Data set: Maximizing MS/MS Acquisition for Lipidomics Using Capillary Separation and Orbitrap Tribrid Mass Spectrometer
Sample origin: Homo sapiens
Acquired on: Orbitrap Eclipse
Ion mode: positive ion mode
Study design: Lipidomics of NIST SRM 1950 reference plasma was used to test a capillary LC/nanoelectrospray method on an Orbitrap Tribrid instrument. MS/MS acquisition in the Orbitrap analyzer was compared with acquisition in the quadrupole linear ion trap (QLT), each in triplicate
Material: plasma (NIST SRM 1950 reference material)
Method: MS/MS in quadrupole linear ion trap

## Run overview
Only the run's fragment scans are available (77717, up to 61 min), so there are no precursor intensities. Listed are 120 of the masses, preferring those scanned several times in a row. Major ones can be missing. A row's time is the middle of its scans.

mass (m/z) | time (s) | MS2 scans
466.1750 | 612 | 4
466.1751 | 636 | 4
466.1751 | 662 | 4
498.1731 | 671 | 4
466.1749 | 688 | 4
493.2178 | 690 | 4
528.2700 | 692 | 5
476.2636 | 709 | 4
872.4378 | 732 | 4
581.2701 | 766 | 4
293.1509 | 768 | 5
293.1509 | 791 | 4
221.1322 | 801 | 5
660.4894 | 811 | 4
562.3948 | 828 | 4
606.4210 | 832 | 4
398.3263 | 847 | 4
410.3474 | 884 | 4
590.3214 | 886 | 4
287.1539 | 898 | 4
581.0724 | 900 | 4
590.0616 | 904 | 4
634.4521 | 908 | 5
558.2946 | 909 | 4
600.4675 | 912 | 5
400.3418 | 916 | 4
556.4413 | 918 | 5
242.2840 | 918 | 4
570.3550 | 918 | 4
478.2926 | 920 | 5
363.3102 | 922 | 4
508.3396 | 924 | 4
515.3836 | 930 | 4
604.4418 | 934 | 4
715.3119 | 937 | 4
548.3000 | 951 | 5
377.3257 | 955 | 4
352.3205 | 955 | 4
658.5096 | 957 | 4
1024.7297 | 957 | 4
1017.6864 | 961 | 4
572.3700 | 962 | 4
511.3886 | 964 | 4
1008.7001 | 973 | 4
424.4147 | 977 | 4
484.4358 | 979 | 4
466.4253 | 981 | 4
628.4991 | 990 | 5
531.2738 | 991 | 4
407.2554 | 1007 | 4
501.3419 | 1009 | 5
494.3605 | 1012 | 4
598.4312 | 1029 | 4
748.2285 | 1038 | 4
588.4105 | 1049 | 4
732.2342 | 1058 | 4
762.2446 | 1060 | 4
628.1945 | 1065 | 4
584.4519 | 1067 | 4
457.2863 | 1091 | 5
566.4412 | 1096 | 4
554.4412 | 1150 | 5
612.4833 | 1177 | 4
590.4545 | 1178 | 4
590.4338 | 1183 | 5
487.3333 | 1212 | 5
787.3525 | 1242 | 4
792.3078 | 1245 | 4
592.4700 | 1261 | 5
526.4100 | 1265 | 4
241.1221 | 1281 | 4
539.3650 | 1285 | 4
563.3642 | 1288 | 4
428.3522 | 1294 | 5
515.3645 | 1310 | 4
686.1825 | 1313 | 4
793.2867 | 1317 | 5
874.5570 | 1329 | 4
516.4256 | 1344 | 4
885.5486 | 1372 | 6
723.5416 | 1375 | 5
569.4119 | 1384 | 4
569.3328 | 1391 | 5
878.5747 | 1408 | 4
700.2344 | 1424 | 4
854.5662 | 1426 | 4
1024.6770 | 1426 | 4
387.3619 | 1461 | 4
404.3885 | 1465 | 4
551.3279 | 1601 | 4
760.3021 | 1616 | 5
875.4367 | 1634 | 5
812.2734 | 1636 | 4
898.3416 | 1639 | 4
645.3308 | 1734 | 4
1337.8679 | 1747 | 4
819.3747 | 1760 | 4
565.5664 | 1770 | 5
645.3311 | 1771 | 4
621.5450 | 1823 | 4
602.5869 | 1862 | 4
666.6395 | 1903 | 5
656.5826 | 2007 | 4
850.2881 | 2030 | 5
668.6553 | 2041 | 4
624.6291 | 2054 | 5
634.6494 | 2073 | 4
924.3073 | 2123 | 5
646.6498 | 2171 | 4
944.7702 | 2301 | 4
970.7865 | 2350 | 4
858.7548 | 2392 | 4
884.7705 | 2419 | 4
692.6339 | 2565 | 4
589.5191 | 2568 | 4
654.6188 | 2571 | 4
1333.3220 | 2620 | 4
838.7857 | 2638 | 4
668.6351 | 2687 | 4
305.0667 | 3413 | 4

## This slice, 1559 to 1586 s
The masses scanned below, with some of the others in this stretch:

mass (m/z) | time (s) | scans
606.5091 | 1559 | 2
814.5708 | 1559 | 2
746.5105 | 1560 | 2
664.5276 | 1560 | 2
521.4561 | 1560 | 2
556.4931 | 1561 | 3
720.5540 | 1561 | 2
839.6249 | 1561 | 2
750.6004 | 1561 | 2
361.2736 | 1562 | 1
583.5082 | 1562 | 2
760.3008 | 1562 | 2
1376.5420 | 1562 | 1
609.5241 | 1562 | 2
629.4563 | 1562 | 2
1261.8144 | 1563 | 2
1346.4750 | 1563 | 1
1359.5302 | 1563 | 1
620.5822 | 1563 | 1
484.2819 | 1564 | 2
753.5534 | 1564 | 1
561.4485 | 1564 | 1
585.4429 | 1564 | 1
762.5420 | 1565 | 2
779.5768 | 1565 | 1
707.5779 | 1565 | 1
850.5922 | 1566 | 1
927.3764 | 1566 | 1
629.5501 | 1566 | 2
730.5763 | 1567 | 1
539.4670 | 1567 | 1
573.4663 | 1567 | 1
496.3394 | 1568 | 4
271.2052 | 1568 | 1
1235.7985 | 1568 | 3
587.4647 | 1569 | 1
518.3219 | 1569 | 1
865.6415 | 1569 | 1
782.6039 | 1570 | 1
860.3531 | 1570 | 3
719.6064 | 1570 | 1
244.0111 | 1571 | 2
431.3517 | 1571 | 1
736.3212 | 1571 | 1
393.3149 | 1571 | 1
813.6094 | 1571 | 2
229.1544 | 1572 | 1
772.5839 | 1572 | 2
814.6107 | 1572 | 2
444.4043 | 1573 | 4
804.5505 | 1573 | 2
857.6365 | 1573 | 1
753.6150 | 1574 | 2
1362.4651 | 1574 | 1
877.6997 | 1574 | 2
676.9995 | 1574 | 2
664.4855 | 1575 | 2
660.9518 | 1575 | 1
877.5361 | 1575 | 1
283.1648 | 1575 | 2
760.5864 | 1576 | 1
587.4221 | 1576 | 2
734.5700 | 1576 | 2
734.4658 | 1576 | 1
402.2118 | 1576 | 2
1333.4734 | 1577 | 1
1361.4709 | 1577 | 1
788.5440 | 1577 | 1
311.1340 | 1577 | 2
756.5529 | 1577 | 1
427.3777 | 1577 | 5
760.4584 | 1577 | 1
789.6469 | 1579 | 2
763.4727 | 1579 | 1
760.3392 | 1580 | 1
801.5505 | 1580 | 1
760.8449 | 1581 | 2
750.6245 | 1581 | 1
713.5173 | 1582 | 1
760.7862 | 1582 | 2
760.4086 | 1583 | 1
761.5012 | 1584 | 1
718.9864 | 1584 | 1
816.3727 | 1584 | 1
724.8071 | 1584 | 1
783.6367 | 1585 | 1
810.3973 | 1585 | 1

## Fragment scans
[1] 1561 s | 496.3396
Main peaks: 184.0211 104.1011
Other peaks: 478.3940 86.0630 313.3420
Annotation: Tentative composition C24H51NO7P+. A better scan would help confirm this. Much of the strong signal is not assigned to this ion.

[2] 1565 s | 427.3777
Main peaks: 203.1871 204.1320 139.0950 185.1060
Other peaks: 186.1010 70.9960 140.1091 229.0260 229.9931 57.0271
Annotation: Composition C26H51O4+; not identified further. A better scan would help confirm this. Much of the strong signal is not assigned to this ion.

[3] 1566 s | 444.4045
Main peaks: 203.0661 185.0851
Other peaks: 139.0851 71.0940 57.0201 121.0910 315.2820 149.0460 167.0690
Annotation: Composition C26H54NO4+; not identified further. A better scan would help confirm this. Much of the strong signal is not assigned to this ion.

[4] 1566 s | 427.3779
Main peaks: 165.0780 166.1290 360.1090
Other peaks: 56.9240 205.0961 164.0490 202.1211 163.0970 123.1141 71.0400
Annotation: Tentative composition C26H51O4+. A better scan would help confirm this. Much of the strong signal is not assigned to this ion.

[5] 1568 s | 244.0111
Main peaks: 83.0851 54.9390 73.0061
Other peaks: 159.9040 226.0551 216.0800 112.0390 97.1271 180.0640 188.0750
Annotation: No annotation.

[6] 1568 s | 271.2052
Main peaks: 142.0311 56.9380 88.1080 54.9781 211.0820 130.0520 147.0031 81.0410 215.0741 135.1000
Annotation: Unassigned.

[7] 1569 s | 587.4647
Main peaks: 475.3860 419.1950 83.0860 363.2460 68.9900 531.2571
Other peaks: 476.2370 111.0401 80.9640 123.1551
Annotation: Tentative composition C35H64NaO5+. Another ion of the same compound would help confirm this.

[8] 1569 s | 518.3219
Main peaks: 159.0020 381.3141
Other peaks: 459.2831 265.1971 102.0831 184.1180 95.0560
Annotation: Composition C24H50NNaO7P+; not identified further. Confidence 0.97. Likely class: Glycerophospholipids. Another ion of the same compound would help confirm this.
Peaks:
- 459.2831 C22H45NaO6P+ loss of C2H5NO

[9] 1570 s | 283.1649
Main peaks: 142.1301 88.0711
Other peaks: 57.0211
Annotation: Tentative composition C14H23N2O4+. A better scan would help confirm this. Much of the strong signal is not assigned to this ion.

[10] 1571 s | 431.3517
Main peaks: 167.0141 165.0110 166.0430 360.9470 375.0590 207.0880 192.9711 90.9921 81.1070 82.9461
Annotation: Unassigned.

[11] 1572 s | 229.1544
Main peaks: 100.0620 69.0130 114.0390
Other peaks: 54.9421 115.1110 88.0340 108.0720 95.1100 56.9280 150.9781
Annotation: Tentative composition C11H21N2O3+. A better scan would help confirm this. Confidence 0.77.
Peaks:
- 115.1110 C7H15O+

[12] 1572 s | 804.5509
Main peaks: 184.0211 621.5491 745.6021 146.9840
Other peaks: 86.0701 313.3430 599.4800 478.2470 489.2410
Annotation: Tentative composition C46H79NO8P+. A better scan would help confirm this.

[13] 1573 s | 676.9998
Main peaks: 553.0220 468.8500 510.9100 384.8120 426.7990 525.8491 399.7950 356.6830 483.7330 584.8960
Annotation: Likely inorganic or metal-containing ion. Confidence 0.65.

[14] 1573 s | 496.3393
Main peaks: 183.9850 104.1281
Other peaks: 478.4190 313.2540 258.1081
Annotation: Tentative composition C24H51NO7P+. A better scan would help confirm this. Much of the strong signal is not assigned to this ion.

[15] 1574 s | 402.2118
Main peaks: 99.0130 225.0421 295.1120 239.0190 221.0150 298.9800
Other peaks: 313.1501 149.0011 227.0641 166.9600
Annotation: Likely siloxane background ion. A better scan would help confirm this. Confidence 0.93.

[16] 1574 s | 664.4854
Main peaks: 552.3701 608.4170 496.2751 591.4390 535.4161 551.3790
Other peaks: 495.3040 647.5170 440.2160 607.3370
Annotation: Tentative composition C42H67NO3P+. Another ion of the same compound would help confirm this.

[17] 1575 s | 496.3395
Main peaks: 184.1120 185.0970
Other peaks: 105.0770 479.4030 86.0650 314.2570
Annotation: Composition C24H51NO7P+; not identified further. A better scan would help confirm this. Confidence 0.97.
Peaks:
- 184.1120 C13H14N+

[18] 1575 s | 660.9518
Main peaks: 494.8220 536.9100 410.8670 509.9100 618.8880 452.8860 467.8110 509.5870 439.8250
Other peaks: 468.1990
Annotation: Likely inorganic or metal-containing ion. Confidence 0.65.

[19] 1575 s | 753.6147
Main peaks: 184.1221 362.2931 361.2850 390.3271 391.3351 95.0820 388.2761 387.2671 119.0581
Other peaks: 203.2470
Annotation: No annotation.

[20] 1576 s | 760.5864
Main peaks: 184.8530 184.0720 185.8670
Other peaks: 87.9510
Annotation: PC 34:1, C42H82NO8P, [M+H]+; phosphatidylcholine by its class-specific fragments.
Peaks:
- 184.0720 C5H15NO4P+

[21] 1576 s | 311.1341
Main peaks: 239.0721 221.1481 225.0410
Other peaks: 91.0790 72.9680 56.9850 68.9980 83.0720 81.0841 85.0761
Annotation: Likely siloxane background ion. A better scan would help confirm this. Confidence 0.93.

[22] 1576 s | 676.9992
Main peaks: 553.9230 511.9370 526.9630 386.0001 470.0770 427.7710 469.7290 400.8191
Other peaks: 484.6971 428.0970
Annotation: Likely inorganic or metal-containing ion. Confidence 0.65.

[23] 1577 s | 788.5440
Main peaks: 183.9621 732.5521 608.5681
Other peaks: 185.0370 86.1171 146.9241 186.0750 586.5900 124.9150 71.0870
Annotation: Tentative composition C42H79NO10P+.

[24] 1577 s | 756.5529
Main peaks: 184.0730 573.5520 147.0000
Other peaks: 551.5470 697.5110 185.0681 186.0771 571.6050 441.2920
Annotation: Fragments are those of a phosphatidylcholine. Mass fits PC 34:3, C42H78NO8P, as [M+H]+. Only the total of carbons and double bonds is known.
Peaks:
- 184.0730 C5H15NO4P+
- 185.0681 C8H11NO4+•

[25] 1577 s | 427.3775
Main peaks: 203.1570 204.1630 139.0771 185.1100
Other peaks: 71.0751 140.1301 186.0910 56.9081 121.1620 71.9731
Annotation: Tentative composition C26H51O4+. A better scan would help confirm this. Much of the strong signal is not assigned to this ion.

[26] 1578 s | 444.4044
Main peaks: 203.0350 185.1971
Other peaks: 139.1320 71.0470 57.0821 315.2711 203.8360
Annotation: Tentative composition C26H54NO4+.

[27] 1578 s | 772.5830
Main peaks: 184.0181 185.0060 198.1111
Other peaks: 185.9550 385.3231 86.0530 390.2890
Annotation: Tentative composition C43H83NO8P+. A better scan would help confirm this. Much of the strong signal is not assigned to this ion.

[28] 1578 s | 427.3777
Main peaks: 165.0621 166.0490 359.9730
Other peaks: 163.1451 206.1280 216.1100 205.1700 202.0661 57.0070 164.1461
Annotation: Composition C26H51O4+; not identified further. A better scan would help confirm this. Much of the strong signal is not assigned to this ion.

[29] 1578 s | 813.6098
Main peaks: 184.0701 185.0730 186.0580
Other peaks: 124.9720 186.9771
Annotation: Tentative composition C45H86N2O8P+.

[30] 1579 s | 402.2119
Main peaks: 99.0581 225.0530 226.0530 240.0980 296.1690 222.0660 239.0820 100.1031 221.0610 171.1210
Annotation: Likely siloxane background ion. A better scan would help confirm this. Confidence 0.93.

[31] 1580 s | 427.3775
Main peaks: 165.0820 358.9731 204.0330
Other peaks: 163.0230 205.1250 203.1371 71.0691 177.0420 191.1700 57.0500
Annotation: Tentative composition C26H51O4+. A better scan would help confirm this. Much of the strong signal is not assigned to this ion.

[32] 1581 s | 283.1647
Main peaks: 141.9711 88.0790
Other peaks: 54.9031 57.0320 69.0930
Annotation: Tentative composition C14H23N2O4+. A better scan would help confirm this. Much of the strong signal is not assigned to this ion.

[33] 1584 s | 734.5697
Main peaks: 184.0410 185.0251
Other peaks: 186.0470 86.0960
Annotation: Tentative composition C40H81NO8P+.

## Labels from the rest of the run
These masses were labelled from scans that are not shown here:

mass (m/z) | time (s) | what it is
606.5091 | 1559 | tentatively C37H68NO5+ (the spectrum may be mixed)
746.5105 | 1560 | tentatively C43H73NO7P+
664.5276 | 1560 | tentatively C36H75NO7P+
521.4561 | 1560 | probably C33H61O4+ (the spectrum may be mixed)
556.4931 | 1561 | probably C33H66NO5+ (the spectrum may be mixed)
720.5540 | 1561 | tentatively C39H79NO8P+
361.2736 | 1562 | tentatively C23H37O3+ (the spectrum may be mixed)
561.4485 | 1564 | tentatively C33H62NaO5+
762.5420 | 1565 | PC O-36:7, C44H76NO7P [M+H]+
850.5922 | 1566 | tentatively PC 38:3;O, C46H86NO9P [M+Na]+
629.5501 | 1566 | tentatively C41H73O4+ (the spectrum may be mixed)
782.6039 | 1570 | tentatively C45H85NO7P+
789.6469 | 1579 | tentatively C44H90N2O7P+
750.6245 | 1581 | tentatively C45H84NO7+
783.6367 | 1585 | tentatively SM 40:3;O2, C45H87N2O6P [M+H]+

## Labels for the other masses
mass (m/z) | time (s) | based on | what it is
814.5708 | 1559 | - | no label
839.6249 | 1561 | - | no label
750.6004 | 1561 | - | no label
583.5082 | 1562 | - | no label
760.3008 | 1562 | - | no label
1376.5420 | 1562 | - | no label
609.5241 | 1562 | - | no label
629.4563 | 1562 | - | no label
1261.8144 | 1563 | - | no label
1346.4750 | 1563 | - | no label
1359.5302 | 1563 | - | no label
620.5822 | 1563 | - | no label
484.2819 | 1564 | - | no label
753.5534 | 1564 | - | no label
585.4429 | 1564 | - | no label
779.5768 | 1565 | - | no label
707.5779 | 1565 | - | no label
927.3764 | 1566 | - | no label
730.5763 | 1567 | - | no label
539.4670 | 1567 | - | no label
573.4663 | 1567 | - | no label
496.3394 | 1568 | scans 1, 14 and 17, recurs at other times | tentatively C24H51NO7P+ (the spectrum may be mixed) (perhaps background, or a peak's tail)
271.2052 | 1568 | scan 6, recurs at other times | no label (perhaps background, or a peak's tail)
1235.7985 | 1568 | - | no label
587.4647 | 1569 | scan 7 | tentatively C35H64NaO5+
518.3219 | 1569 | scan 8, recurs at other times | probably C24H50NNaO7P+ (perhaps background, or a peak's tail)
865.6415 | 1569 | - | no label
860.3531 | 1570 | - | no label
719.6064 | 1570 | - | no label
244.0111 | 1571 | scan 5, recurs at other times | no label (perhaps background, or a peak's tail)
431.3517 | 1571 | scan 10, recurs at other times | no label (perhaps background, or a peak's tail)
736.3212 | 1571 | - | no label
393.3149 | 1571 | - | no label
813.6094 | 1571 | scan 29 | tentatively C45H86N2O8P+
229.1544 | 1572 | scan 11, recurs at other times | tentatively C11H21N2O3+ (perhaps background, or a peak's tail)
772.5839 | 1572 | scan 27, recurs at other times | tentatively C43H83NO8P+ (the spectrum may be mixed) (perhaps background, or a peak's tail)
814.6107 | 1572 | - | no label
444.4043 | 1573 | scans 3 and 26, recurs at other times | probably C26H54NO4+ (the spectrum may be mixed) (perhaps background, or a peak's tail)
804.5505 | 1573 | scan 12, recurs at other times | tentatively C46H79NO8P+ (perhaps background, or a peak's tail)
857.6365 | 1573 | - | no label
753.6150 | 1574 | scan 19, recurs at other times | no label (perhaps background, or a peak's tail)
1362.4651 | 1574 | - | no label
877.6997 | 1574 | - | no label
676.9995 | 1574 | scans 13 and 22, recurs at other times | probably an inorganic or metal-containing ion (perhaps background, or a peak's tail)
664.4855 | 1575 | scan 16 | tentatively C42H67NO3P+
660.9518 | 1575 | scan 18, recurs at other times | probably an inorganic or metal-containing ion (perhaps background, or a peak's tail)
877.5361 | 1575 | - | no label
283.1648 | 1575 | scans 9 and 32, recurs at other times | tentatively C14H23N2O4+ (the spectrum may be mixed) (perhaps background, or a peak's tail)
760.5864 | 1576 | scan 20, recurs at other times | PC 34:1, C42H82NO8P [M+H]+ (perhaps background, or a peak's tail)
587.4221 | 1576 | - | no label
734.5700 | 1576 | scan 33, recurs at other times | tentatively C40H81NO8P+ (perhaps background, or a peak's tail)
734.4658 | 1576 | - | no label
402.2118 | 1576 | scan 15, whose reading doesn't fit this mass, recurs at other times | no label (perhaps background, or a peak's tail)
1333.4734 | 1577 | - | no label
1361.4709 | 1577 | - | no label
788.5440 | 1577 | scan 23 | tentatively C42H79NO10P+
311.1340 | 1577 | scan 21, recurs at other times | probably a siloxane background ion (perhaps background, or a peak's tail)
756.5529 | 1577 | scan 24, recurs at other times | PC 34:3, C42H78NO8P [M+H]+ (perhaps background, or a peak's tail)
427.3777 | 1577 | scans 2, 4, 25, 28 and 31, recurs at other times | probably C26H51O4+ (the spectrum may be mixed) (perhaps background, or a peak's tail)
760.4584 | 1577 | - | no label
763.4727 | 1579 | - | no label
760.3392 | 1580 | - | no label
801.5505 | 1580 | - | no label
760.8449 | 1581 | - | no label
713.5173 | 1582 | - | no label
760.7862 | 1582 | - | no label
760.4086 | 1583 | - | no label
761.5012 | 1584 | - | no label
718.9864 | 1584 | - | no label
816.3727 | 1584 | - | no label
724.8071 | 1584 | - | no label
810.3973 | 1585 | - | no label